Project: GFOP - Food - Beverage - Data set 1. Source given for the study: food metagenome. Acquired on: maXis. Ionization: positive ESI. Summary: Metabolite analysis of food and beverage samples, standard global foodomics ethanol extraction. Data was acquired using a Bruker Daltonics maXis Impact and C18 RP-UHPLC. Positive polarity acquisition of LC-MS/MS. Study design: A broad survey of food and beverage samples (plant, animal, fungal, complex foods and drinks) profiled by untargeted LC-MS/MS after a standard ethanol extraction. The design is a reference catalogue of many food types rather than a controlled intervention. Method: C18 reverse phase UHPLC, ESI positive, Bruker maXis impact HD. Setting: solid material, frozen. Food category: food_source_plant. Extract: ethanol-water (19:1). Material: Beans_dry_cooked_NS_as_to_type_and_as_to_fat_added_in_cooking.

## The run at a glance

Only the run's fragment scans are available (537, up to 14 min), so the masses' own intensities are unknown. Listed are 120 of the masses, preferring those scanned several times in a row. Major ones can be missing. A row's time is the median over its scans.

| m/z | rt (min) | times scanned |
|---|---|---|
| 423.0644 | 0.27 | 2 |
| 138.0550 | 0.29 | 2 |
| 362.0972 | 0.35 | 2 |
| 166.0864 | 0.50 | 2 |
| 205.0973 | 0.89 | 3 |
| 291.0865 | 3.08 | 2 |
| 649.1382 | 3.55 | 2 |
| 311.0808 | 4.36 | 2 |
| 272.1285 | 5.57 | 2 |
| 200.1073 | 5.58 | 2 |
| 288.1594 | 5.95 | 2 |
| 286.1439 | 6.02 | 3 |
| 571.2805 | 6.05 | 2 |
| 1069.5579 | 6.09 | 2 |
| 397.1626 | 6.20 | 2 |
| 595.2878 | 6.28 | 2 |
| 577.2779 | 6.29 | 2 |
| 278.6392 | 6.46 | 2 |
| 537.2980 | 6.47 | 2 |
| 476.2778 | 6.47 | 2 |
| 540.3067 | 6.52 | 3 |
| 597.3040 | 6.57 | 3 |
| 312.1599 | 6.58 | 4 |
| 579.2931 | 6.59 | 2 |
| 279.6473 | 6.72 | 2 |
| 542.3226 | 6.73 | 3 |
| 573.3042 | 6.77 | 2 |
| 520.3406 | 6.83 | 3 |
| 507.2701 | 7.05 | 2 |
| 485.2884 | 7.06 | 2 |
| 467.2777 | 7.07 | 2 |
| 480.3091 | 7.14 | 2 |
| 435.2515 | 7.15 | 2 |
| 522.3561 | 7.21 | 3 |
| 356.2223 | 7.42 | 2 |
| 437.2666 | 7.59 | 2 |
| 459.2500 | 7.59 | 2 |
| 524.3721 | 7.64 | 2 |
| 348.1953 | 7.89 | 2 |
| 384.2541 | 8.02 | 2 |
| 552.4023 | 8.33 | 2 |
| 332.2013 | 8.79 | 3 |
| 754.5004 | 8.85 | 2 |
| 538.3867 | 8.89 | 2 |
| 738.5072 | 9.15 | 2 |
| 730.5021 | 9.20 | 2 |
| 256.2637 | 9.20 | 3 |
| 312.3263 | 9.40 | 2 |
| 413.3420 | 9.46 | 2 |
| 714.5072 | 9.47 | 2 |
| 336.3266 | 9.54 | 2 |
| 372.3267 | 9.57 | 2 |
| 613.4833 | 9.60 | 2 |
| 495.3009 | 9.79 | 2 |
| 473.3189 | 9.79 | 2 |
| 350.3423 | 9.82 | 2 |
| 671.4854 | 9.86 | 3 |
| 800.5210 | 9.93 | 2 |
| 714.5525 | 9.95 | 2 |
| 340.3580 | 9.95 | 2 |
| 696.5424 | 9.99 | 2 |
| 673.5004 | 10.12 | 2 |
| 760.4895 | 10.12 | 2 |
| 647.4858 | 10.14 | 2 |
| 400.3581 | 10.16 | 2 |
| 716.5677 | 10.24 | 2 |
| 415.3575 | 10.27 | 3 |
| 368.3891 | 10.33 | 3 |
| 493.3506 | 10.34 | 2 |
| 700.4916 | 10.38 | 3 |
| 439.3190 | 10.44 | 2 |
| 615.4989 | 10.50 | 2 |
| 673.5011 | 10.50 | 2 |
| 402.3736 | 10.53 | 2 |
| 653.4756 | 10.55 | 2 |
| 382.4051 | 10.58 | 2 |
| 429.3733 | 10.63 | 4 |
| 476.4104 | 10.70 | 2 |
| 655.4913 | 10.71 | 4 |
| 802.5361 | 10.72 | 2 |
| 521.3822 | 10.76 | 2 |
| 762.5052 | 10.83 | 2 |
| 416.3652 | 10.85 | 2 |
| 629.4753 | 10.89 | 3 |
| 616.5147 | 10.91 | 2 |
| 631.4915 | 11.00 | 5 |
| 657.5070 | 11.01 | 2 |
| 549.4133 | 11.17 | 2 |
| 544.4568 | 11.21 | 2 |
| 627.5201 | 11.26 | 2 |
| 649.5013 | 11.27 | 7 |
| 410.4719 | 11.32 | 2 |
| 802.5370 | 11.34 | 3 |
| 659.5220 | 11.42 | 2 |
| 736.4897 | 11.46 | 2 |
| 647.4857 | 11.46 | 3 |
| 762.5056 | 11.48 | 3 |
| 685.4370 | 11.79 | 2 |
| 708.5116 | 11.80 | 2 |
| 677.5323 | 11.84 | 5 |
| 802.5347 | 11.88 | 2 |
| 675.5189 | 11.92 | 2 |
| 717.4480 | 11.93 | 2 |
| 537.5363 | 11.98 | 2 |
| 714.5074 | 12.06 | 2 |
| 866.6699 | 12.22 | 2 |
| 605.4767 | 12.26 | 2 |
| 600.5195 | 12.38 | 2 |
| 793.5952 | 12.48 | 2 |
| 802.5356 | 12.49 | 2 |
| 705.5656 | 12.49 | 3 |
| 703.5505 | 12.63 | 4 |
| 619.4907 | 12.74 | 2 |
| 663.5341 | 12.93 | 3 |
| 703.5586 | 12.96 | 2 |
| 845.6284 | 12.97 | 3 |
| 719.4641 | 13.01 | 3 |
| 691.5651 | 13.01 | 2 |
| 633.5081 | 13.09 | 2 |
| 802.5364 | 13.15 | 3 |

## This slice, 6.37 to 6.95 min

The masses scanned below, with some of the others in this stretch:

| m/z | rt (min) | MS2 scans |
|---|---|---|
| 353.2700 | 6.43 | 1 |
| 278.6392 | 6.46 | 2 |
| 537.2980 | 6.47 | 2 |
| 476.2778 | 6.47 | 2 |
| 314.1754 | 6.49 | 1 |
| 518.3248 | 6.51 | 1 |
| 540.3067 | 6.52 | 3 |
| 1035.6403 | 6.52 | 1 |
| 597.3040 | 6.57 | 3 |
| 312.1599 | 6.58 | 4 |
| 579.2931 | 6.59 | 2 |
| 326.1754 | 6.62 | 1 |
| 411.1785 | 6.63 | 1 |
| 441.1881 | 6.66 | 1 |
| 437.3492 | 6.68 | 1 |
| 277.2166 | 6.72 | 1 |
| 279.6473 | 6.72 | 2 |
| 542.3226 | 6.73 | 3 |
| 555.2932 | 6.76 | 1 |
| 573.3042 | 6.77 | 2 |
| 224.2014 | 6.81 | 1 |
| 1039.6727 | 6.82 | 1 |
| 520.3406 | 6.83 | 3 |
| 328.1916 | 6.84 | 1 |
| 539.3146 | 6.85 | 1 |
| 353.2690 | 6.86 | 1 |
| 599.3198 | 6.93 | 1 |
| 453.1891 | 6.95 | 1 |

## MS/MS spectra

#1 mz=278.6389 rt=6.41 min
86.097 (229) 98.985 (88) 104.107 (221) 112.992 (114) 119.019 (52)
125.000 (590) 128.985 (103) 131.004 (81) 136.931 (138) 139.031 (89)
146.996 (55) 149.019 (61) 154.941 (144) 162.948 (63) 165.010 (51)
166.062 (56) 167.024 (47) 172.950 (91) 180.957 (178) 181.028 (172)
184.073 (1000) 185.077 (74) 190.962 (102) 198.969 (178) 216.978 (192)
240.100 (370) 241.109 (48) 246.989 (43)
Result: No annotation.

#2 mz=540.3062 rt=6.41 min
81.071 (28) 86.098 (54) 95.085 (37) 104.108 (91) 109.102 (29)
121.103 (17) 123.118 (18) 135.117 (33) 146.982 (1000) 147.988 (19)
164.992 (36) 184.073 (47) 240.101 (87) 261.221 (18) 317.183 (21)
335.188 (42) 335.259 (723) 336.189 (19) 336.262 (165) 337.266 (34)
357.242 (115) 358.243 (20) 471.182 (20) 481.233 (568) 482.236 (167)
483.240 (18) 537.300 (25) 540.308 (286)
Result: Peaks explained: 335.259 C21H35O3+, 146.982 C2H5NaO4P+. Ion C26H48NNaO7P+, likely [M+Na]+ of C26H48NO7P; structure open. Class: Glycerophospholipids.

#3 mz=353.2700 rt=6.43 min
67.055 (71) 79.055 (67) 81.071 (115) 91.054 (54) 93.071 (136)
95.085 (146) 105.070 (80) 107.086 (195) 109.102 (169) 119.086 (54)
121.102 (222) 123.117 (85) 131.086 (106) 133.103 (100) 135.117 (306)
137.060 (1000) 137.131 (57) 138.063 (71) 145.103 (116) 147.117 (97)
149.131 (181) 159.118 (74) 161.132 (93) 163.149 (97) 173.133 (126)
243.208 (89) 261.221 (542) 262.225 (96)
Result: Assigned product ions: 261.221 C18H29O+, 137.060 C8H9O2+. Likely the lipid MG 18:3 (C21H36O4, [M+H]+).

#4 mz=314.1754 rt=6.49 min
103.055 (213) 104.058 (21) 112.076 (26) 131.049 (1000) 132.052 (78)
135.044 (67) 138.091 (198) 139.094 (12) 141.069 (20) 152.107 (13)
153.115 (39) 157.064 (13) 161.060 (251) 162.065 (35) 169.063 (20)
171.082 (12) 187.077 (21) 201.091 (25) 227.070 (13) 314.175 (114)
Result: Fragments: 161.060 C10H9O2+, 131.049 C9H7O+, 103.055 C8H7+. Ion formula C19H24NO3+; adduct and structure open.

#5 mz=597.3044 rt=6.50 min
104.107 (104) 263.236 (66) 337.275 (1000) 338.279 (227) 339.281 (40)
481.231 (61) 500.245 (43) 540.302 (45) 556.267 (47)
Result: Peaks explained: 337.275 C21H37O3+, 263.236 C18H31O+. A weak lead: LPI 18:2, C27H49O12P, [M+H]+.

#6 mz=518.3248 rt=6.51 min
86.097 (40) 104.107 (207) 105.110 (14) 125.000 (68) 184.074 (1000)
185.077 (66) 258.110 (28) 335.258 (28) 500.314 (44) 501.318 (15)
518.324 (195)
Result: Elutes with scan 2, and together they fit one molecule, C26H48NO7P, as [M+Na]+ there and [M+H]+ here. lysophosphatidylcholine; LPC 18:3; C26H48NO7P; [M+H]+. The chain is known only by its carbons and double bonds.

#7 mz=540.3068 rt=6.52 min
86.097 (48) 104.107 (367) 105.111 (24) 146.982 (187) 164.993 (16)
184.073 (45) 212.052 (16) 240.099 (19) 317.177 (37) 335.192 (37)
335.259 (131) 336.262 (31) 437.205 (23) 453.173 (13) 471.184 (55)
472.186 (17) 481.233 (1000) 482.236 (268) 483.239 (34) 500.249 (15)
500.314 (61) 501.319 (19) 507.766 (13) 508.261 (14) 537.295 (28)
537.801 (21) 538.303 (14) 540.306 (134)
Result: Elutes with scan 6, and together they fit one molecule, C26H48NO7P, as [M+H]+ there and [M+Na]+ here. The ion is then C26H48NNaO7P+.

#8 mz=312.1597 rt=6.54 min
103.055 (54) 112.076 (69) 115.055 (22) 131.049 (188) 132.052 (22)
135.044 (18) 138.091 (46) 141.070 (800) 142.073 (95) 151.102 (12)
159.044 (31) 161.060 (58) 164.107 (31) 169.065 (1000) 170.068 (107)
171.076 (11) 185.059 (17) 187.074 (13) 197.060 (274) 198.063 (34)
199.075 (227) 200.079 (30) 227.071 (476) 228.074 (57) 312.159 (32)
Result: Assigned ions: 169.065 C12H9O+, 141.070 C11H9+. Ion formula C19H22NO3+; adduct and structure open.

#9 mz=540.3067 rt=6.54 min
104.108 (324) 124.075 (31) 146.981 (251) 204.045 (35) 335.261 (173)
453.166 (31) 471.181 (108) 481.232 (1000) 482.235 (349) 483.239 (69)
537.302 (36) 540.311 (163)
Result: Comes out with scan 6, and the two masses fit one molecule, C26H48NO7P, as [M+H]+ there and [M+Na]+ here. Mass differences fit C3H9N to 481.232. Likely the lipid LPC 18:3 (C26H48NO7P, [M+Na]+). A better scan would help confirm this.

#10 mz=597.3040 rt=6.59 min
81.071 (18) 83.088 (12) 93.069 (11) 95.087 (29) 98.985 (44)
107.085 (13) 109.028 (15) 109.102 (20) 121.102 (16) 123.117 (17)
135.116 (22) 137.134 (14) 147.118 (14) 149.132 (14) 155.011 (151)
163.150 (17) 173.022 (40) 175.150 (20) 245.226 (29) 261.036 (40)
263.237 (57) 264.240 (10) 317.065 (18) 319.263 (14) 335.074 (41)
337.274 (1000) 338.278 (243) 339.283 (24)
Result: Fragments: 337.274 C21H37O3+, 263.237 C18H31O+, 155.011 C3H8O5P+, 98.985 H4O4P+. A weak lead: LPI 18:2, C27H49O12P, [M+H]+.

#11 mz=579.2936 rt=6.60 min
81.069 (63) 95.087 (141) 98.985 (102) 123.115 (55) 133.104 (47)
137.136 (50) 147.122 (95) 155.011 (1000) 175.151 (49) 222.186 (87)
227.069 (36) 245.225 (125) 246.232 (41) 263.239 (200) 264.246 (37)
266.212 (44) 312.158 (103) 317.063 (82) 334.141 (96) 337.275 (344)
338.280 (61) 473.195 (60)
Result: Comes out with scan 5, and together they fit one molecule, C27H49O12P, as [M+H]+ there and [M+H-H2O]+ here. That would make the ion C27H48O11P+.

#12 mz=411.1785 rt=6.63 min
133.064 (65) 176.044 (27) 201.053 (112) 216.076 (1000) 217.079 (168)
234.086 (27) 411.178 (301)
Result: Assigned product ions: 201.053 C10H10NaO3+, 133.064 C9H9O+. Ion C22H28NaO6+, likely [M+Na]+ of C22H28O6; structure open.

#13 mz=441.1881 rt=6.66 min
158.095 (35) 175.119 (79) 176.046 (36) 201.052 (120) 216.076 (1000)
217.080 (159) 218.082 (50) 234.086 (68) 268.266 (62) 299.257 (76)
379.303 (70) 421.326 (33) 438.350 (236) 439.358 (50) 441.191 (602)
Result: Tentatively C=CCc1cc(OC)c(OC(C)C(O)c2cc(OC)c(OC)c(OC)c2)c(OC)c1 (C23H30O7, [M+Na]+). A better scan would help confirm this.
Ranked candidates for C23H30O7 [M+Na]+: C=CCc1cc(OC)c(OC(C)C(O)c2cc(OC)c(OC)c(OC)c2)c(OC)c1: 56%; C=CCc1cc(OC)c(OC(CO)Cc2cc(OC)c(OC)c(OC)c2)c(OC)c1: 3%; none of these: 41%

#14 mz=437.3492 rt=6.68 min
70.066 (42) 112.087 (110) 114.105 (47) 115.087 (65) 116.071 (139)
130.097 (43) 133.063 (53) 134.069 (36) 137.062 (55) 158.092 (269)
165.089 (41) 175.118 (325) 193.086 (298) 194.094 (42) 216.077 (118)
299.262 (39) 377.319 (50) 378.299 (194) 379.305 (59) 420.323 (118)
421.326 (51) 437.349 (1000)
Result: Fragments: 193.086 C11H13O3+, 175.118 C6H15N4O2+. Ion C24H45N4O3+, likely [M+H]+ of C24H44N4O3; structure open.

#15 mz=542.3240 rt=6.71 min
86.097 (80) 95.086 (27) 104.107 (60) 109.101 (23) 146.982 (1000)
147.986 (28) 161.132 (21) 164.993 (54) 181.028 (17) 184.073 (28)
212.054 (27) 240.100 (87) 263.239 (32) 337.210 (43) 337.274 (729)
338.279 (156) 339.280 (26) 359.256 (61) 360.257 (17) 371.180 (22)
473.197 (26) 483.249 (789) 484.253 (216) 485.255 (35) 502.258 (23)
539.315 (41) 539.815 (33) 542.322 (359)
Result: Mass differences fit C3H9N to 483.249. Ion C26H50NNaO7P+, likely [M+Na]+ of C26H50NO7P; structure open.

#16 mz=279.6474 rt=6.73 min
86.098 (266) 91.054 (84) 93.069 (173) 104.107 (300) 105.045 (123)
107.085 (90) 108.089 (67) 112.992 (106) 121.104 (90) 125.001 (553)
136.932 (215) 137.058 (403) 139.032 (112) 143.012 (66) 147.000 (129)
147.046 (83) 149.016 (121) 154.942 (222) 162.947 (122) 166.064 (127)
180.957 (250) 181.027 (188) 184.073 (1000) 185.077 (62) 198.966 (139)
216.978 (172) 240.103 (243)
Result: No confident match or formula.

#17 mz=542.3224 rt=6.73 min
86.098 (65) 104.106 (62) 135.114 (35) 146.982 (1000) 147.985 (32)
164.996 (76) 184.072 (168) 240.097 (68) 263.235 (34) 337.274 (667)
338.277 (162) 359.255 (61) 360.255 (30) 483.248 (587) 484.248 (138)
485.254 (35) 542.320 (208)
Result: Mass differences fit C3H9N to 483.248. Fragments: 337.274 C21H37O3+, 146.982 C2H5NaO4P+. Ion C26H50NNaO7P+, likely [M+Na]+ of C26H50NO7P; structure open.

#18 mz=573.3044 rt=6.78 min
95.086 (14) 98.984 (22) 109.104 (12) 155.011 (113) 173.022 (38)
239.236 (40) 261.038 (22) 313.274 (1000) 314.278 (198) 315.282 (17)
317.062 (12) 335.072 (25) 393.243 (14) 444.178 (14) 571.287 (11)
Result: Likely the lipid LPI 16:0 (C25H49O12P, [M+H]+).

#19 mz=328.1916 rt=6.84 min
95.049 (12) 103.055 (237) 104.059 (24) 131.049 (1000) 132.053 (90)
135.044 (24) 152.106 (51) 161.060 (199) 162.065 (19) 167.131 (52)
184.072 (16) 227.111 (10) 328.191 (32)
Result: Fragments: 131.049 C9H7O+, 103.055 C8H7+. Ion formula C20H26NO3+; adduct and structure open. Class: Benzodioxoles.

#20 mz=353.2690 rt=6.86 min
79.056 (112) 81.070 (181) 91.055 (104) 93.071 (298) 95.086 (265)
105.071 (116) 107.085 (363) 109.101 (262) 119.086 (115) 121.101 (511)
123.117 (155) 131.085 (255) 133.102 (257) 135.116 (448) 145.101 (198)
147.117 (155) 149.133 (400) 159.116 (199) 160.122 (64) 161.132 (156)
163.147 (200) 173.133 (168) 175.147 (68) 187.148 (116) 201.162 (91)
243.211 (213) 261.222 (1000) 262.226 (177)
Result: Assigned product ions: 261.222 C18H29O+, 149.133 C11H17+, 135.116 C10H15+, 121.101 C9H13+, 107.085 C8H11+, 93.071 C7H9+. Ion C21H37O4+, likely [M+H]+ of C21H36O4; structure open.

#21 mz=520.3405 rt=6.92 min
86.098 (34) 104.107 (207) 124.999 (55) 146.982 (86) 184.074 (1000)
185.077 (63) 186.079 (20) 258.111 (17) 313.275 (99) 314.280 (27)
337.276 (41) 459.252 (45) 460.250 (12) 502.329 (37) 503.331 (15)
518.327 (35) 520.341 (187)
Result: Fragments: 313.275 C19H37O3+, 184.074 C5H15NO4P+, 124.999 C2H6O4P+, 104.107 C5H14NO+. A weak lead: LPC 18:2, C26H50NO7P, [M+H]+.

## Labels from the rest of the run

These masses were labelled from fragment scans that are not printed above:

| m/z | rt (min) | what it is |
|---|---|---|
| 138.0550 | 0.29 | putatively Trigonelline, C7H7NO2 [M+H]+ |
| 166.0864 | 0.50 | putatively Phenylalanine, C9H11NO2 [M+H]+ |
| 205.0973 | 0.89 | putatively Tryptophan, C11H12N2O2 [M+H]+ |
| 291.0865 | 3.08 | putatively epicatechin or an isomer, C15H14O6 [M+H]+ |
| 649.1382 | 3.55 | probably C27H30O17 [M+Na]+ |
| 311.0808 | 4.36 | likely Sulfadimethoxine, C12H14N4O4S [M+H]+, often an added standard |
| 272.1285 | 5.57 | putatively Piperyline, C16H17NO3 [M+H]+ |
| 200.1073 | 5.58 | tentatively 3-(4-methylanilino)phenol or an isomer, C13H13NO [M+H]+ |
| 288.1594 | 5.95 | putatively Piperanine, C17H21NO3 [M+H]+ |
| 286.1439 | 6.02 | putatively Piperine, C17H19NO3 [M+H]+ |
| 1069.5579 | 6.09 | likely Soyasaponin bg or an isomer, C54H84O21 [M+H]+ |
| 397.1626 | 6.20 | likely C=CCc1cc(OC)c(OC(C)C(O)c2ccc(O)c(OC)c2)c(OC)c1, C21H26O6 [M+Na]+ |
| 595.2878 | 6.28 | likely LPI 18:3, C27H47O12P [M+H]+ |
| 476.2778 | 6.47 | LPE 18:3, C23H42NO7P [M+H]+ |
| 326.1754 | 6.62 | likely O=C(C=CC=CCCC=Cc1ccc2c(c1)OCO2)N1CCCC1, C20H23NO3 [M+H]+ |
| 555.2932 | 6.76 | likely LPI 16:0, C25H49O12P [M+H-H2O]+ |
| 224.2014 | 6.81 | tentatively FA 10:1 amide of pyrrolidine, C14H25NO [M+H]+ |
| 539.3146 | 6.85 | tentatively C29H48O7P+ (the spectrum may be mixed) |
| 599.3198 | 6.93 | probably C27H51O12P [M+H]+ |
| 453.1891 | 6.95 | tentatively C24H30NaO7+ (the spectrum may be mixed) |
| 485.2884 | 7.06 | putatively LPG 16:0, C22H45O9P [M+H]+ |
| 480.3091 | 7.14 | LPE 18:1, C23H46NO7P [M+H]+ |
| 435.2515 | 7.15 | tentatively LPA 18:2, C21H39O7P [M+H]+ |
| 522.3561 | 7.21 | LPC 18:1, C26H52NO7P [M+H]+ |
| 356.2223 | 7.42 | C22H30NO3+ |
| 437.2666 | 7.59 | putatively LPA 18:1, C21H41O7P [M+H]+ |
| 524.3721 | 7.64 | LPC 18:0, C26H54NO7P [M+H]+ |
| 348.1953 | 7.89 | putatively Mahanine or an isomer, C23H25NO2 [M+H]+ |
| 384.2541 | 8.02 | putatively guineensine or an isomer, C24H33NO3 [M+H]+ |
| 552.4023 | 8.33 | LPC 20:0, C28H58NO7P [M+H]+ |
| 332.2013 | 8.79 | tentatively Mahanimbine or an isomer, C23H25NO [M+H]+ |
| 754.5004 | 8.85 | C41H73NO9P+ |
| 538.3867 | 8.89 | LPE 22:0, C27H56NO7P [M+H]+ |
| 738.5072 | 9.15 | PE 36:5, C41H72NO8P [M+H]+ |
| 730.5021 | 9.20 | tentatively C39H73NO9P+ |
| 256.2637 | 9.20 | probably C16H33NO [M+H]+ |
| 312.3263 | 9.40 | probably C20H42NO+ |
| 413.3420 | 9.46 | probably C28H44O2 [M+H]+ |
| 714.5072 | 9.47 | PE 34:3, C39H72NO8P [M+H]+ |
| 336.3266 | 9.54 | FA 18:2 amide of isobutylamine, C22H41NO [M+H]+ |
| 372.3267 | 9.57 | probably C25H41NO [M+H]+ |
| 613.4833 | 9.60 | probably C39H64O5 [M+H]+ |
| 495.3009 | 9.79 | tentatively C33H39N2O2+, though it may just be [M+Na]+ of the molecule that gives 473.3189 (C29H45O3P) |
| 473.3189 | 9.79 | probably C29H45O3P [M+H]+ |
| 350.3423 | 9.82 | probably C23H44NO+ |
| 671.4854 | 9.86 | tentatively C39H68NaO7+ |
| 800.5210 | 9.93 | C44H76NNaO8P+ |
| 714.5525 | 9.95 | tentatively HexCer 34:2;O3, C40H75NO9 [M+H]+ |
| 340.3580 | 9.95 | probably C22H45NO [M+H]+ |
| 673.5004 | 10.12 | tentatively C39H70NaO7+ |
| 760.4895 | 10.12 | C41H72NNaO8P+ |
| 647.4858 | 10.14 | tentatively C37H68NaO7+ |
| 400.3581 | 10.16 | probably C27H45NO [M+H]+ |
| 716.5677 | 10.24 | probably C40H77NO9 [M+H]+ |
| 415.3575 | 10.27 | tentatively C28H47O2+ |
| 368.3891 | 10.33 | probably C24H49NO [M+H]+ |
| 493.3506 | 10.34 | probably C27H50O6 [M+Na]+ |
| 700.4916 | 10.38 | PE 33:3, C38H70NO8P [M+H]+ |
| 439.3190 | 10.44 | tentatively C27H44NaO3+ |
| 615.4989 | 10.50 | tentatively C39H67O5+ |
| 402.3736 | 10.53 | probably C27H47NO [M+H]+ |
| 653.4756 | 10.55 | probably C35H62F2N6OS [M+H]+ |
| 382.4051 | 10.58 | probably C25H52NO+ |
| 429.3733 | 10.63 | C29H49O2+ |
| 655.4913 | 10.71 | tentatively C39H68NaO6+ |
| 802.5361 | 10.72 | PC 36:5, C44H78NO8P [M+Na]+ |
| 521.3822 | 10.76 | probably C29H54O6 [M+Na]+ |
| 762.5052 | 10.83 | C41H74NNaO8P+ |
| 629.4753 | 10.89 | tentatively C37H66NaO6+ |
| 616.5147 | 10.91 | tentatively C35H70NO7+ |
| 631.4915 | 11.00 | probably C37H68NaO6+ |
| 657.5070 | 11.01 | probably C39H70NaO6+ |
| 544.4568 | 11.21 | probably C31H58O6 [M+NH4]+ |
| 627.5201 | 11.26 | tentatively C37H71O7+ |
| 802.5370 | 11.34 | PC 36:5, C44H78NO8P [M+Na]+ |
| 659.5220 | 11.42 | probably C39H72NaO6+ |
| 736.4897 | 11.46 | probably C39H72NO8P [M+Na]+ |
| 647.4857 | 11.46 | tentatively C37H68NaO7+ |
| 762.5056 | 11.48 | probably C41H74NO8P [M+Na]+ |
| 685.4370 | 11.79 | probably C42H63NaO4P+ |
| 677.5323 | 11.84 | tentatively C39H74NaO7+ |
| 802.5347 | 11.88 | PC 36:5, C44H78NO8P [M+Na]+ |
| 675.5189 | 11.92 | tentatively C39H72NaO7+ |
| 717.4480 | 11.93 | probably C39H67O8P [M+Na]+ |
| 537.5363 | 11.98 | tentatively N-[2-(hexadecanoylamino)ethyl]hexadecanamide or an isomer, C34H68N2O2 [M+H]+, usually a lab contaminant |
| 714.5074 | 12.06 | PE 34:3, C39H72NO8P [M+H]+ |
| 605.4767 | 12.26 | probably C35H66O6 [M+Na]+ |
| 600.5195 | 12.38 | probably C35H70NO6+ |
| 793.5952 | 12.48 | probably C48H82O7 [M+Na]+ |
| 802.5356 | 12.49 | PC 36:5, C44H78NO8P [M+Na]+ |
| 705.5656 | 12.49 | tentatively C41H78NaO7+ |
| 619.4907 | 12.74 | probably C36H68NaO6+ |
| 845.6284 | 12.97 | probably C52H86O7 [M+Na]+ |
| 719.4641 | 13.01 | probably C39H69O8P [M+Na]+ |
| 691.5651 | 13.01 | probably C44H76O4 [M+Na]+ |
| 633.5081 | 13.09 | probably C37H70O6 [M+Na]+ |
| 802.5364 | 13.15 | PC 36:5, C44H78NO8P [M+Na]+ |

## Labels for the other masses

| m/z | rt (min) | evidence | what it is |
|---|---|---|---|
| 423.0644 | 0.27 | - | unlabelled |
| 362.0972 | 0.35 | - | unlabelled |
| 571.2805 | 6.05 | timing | probably [2M+H]+ of the molecule that gives 286.1439 (putatively Piperine) |
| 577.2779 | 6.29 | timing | probably [M+H-H2O]+ of the molecule that gives 595.2878 (likely LPI 18:3) |
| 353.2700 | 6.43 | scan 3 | likely MG 18:3, C21H36O4 [M+H]+ |
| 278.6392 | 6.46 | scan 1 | unlabelled |
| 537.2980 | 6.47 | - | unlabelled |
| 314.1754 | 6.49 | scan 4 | C19H24NO3+ |
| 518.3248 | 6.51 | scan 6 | LPC 18:3, C26H48NO7P [M+H]+ |
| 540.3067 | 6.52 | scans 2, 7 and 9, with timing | probably [M+Na]+ of the molecule that gives 518.3248 (LPC 18:3) |
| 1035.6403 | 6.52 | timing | probably [2M+H]+ of the molecule that gives 518.3248 (LPC 18:3) |
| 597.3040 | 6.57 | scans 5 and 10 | tentatively LPI 18:2, C27H49O12P [M+H]+ |
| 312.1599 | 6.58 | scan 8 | C19H22NO3+ |
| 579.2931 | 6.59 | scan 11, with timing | probably [M+H-H2O]+ of the molecule that gives 597.3040 (tentatively LPI 18:2) |
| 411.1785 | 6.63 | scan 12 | probably C22H28O6 [M+Na]+ |
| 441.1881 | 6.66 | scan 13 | tentatively C=CCc1cc(OC)c(OC(C)C(O)c2cc(OC)c(OC)c(OC)c2)c(OC)c1, C23H30O7 [M+Na]+ |
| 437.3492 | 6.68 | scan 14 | probably C24H44N4O3 [M+H]+ |
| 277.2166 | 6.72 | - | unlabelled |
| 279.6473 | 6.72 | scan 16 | unlabelled |
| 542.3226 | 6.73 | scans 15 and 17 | probably C26H50NO7P [M+Na]+ |
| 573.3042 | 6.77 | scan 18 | likely LPI 16:0, C25H49O12P [M+H]+ |
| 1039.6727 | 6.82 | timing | probably [2M+H]+ of the molecule that gives 520.3406 (tentatively LPC 18:2) |
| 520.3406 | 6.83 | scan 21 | tentatively LPC 18:2, C26H50NO7P [M+H]+ |
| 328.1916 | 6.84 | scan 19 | C20H26NO3+ |
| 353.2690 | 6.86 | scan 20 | probably C21H36O4 [M+H]+ |
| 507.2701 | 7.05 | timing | probably [M+Na]+ of the molecule that gives 485.2884 (putatively LPG 16:0) |
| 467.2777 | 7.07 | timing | probably [M+H-H2O]+ of the molecule that gives 485.2884 (putatively LPG 16:0) |
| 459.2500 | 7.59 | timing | probably [M+Na]+ of the molecule that gives 437.2666 (putatively LPA 18:1) |
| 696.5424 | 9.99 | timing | probably [M+H-H2O]+ of the molecule that gives 714.5525 (tentatively HexCer 34:2;O3) |
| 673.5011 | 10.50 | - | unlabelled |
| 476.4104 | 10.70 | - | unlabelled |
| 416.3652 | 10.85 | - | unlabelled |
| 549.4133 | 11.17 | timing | probably [M+Na]+ of the molecule that gives 544.4568 (C31H58O6) |
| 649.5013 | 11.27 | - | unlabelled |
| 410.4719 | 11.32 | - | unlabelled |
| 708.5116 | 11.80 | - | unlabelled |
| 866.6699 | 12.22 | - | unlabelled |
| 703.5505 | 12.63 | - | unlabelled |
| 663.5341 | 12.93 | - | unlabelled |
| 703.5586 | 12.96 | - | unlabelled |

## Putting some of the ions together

- At 6.02 min, 2 masses probably come from one molecule, putatively Piperine (C17H19NO3): 286.1439 [M+H]+ and 571.2805 [2M+H]+.
- At 6.28 min, 2 masses probably come from one molecule, likely LPI 18:3 (C27H47O12P): 595.2878 [M+H]+ and 577.2779 [M+H-H2O]+.
- At 6.51 min, 3 masses probably come from one molecule, LPC 18:3 (C26H48NO7P): 518.3248 [M+H]+, 540.3067 [M+Na]+ and 1035.6403 [2M+H]+.
- At 6.57 min, 2 masses probably come from one molecule, tentatively LPI 18:2 (C27H49O12P): 597.3040 [M+H]+ and 579.2931 [M+H-H2O]+.
- At 6.83 min, 2 masses probably come from one molecule, tentatively LPC 18:2 (C26H50NO7P): 520.3406 [M+H]+ and 1039.6727 [2M+H]+.
- At 7.06 min, 3 masses probably come from one molecule, putatively LPG 16:0 (C22H45O9P): 485.2884 [M+H]+, 507.2701 [M+Na]+ and 467.2777 [M+H-H2O]+.
- At 7.59 min, 2 masses probably come from one molecule, putatively LPA 18:1 (C21H41O7P): 437.2666 [M+H]+ and 459.2500 [M+Na]+.
- At 9.95 min, 2 masses probably come from one molecule, tentatively HexCer 34:2;O3 (C40H75NO9): 714.5525 [M+H]+ and 696.5424 [M+H-H2O]+.
- At 11.21 min, 2 masses probably come from one molecule, C31H58O6: 544.4568 [M+NH4]+ and 549.4133 [M+Na]+.